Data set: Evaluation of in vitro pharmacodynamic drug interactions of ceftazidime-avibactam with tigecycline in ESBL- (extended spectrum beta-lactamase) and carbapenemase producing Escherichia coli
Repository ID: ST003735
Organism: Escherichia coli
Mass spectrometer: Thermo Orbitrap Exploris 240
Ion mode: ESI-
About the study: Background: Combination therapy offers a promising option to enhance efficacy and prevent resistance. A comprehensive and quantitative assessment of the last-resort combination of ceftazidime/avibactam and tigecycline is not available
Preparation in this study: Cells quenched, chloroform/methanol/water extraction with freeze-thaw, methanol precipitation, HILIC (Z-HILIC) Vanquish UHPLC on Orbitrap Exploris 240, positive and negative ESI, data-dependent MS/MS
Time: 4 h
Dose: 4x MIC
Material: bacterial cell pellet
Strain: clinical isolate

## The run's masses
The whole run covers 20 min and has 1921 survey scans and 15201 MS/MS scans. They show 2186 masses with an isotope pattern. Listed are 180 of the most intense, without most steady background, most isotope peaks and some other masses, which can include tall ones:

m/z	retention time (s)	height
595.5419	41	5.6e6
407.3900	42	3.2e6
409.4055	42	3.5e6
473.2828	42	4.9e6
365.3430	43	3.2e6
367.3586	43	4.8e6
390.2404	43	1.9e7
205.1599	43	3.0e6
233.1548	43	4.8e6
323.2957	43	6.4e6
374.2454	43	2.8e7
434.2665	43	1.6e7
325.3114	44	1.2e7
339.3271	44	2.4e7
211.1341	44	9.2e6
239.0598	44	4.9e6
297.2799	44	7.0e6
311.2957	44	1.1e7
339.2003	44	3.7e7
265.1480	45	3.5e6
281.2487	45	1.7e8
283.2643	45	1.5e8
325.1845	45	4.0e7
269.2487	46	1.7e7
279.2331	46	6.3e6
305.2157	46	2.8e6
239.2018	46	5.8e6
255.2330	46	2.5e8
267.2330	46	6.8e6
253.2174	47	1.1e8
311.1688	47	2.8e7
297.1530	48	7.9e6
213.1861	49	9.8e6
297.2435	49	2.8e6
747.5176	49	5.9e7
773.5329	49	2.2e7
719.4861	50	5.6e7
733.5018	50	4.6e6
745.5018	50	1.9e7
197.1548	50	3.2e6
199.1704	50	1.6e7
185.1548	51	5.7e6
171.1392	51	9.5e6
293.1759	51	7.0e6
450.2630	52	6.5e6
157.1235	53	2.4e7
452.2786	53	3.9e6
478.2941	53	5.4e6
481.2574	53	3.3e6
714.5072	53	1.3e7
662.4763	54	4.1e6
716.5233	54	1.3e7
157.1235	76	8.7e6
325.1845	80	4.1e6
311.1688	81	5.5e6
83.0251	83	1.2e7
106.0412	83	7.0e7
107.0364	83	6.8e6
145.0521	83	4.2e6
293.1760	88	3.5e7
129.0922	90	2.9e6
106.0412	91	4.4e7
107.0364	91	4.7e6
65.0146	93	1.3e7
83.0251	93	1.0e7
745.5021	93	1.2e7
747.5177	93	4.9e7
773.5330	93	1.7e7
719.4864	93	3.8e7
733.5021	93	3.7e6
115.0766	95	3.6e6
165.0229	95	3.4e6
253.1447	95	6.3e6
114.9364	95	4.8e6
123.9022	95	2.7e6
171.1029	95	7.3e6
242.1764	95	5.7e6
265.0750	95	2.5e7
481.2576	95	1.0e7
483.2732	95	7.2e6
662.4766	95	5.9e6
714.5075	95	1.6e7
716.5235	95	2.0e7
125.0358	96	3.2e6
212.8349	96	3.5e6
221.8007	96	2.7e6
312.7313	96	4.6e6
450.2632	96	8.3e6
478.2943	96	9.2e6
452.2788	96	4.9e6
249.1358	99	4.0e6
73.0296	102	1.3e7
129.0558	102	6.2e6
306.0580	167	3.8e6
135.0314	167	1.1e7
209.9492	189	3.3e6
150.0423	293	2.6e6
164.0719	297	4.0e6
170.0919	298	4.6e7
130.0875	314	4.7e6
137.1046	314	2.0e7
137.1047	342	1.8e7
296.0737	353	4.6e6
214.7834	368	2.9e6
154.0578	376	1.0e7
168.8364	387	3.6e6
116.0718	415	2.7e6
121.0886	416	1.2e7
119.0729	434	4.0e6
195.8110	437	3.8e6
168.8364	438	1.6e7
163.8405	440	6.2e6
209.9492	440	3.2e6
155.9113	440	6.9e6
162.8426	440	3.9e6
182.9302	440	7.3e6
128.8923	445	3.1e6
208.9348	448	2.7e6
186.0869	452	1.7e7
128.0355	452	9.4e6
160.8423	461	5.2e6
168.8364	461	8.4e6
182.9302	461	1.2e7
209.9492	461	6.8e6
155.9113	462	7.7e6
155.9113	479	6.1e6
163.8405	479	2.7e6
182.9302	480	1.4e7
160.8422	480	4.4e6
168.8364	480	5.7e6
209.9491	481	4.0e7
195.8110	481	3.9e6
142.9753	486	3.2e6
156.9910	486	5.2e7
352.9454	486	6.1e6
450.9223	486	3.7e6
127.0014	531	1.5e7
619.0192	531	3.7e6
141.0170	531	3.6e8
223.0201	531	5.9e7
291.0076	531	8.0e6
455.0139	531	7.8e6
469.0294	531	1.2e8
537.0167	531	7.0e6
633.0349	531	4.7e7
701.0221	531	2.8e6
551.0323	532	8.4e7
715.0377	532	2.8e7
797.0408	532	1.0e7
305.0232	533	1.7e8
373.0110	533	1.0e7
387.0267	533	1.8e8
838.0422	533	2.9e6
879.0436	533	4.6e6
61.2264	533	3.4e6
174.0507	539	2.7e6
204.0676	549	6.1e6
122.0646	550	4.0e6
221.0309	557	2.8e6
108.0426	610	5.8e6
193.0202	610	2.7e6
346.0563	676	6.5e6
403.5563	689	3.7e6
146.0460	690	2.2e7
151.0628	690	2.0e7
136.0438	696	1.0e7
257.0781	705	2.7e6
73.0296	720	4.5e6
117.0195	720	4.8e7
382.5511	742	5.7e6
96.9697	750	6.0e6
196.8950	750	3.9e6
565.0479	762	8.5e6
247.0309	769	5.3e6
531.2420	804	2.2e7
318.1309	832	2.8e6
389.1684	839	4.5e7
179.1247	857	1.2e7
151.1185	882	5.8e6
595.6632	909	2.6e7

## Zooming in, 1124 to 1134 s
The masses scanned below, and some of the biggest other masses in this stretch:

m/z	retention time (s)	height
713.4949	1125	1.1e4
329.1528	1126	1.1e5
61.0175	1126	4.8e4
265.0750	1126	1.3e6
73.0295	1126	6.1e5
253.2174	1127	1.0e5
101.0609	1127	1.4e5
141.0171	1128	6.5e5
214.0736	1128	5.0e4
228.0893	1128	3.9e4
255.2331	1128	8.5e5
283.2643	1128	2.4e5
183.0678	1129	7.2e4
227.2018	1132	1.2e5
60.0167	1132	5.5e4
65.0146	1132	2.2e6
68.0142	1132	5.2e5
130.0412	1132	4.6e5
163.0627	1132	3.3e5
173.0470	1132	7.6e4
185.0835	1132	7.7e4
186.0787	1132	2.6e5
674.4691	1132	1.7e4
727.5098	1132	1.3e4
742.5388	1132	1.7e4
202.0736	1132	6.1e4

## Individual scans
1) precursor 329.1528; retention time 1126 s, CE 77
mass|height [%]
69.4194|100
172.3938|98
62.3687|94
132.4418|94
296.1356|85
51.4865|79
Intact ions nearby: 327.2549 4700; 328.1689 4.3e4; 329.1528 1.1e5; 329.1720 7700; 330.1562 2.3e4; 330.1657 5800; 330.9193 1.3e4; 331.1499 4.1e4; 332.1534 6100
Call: Ion formula probably C17H26ClO4-. A better scan would help confirm this. Much of the strong signal is not assigned to this ion.

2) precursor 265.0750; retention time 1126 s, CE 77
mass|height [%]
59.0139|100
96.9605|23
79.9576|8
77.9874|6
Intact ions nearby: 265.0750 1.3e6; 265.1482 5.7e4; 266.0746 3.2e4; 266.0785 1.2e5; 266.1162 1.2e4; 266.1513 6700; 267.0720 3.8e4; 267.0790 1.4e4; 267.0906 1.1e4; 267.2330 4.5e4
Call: The ion is C10H17O6S-. A better scan would help confirm this. Estimated probability 0.92.
Fragment ions:
- 59.0139 C2H3O2-
- 96.9605 HO4S-

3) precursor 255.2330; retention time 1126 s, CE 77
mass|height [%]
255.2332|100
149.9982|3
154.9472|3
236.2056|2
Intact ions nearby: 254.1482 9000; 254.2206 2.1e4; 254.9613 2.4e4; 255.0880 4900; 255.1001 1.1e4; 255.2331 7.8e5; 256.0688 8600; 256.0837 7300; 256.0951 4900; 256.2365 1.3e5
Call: The ion is C16H31O2-.

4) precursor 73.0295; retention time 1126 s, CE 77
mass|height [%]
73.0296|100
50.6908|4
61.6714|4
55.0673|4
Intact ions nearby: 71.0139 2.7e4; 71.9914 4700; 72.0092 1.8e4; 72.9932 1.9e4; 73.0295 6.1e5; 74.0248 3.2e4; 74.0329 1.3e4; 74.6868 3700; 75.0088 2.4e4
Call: Ion formula probably C3H5O2-. A better scan would help confirm this.

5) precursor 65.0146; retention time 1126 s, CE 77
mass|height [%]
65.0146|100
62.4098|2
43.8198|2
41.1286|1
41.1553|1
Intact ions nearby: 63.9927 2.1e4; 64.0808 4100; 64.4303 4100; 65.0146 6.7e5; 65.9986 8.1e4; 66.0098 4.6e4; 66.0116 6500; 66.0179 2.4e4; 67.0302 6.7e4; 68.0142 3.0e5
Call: The ion is C3HN2-. May be an in-source fragment.

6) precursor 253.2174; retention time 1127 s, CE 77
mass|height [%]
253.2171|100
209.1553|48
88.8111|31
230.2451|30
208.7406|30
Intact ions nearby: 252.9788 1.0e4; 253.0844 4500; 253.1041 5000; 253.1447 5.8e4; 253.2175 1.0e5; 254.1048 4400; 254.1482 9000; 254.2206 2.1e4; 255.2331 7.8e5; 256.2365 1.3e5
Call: The ion is C16H29O2-. A better scan would help confirm this.

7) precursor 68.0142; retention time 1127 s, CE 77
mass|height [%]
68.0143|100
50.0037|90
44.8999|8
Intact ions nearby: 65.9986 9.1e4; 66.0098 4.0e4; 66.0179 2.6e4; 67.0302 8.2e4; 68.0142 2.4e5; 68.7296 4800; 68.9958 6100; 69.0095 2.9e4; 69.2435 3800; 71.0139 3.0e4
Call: C3H2NO-; most likely C3H3NO as [M-H]-. No structure assigned. Estimated probability 0.92.
Fragment ions:
- 50.0037 C3N- (loss of H2O)
- 68.0143 C3H2NO- precursor

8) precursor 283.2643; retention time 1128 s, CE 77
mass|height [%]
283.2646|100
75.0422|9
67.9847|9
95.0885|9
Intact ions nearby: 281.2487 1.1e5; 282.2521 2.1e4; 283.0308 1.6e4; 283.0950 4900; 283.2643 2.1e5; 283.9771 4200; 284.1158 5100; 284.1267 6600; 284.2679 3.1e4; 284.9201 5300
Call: The ion is C18H35O2-.

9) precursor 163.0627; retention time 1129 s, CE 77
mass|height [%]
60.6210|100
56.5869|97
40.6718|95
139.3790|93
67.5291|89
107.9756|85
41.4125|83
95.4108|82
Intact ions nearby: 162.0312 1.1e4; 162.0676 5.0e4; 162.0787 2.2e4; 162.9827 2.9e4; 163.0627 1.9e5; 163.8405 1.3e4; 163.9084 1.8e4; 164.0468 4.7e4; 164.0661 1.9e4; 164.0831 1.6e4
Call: Ion formula probably C7H7N4O-. A better scan would help confirm this. Much of the strong signal is not assigned to this ion.

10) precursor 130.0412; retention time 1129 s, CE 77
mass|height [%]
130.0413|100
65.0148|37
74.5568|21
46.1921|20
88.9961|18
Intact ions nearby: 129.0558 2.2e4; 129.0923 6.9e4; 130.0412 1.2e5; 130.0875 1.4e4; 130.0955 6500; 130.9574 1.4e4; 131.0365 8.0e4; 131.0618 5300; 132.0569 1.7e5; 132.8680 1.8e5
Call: The ion is C7H4N3-. A better scan would help confirm this.

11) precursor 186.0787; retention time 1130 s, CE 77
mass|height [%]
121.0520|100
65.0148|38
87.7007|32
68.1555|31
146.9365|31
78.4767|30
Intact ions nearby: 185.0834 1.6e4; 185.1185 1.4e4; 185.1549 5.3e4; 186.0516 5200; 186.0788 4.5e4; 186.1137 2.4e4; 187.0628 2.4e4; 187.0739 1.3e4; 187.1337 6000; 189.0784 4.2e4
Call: C9H8N5-; most likely C9H9N5 as [M-H]-. No structure assigned. Estimated probability 0.83.
Fragment ions:
- 65.0148 C3HN2-
- 121.0520 C5H5N4- (loss of C4H3N)
Candidates for C9H9N5 [M-H]-, with the chance of each:
- 19% Cc1cc(N)n2nc(C)c(C#N)c2n1
- 81% something else

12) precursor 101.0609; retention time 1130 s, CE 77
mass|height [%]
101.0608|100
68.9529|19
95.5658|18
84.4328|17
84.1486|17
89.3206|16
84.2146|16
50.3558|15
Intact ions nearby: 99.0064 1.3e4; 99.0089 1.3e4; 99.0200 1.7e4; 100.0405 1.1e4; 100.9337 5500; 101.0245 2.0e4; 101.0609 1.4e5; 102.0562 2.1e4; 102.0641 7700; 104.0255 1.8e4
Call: The ion is C5H9O2-. A better scan would help confirm this. Much of the strong signal is not assigned to this ion.

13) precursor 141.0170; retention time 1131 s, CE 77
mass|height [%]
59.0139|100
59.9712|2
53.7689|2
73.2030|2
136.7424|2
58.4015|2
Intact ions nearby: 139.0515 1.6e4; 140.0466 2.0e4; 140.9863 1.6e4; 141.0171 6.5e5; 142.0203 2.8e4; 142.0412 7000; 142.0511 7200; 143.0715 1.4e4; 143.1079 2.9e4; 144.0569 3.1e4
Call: Ion formula probably C4H6NaO4-. Another ion of the same compound would help confirm this. Estimated probability 0.77.
Fragment ions:
- 59.0139 C2H3O2- (loss of C2H3NaO2)

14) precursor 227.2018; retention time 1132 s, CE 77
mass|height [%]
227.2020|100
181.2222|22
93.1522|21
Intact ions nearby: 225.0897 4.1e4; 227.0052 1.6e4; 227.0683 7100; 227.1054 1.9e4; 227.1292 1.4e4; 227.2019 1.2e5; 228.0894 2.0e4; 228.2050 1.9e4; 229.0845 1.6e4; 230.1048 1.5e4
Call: The ion is C14H27O2-. A better scan would help confirm this.

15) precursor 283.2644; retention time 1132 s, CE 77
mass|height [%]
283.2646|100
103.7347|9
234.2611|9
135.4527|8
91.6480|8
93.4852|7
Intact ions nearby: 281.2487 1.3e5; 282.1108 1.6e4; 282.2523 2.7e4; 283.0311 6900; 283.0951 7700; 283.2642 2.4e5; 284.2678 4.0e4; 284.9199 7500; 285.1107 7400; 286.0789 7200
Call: Ion formula probably C18H35O2-. A better scan would help confirm this.

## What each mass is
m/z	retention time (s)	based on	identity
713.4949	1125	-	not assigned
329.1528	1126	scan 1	tentatively C17H26ClO4- (the spectrum may be mixed)
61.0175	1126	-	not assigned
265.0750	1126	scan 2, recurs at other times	probably C10H17O6S- (perhaps background, or a peak's tail)
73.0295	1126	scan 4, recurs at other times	tentatively C3H5O2- (perhaps background, or a peak's tail)
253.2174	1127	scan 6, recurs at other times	probably C16H29O2- (perhaps background, or a peak's tail)
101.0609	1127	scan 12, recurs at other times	probably C5H9O2- (the spectrum may be mixed) (perhaps background, or a peak's tail)
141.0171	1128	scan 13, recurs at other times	tentatively C4H6NaO4- (perhaps background, or a peak's tail)
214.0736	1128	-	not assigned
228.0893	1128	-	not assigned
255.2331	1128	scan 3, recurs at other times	probably C16H31O2- (perhaps background, or a peak's tail)
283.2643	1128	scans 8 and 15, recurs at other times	probably C18H35O2- (perhaps background, or a peak's tail)
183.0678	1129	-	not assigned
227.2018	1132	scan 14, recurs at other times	probably C14H27O2- (perhaps background, or a peak's tail)
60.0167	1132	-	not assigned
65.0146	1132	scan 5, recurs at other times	probably C3HN2- (perhaps background, or a peak's tail)
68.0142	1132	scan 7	probably C3H3NO [M-H]-
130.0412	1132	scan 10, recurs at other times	probably C7H4N3- (perhaps background, or a peak's tail)
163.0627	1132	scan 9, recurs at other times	tentatively C7H7N4O- (the spectrum may be mixed) (perhaps background, or a peak's tail)
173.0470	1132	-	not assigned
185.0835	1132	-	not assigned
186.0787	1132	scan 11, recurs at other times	probably C9H9N5 [M-H]- (perhaps background, or a peak's tail)
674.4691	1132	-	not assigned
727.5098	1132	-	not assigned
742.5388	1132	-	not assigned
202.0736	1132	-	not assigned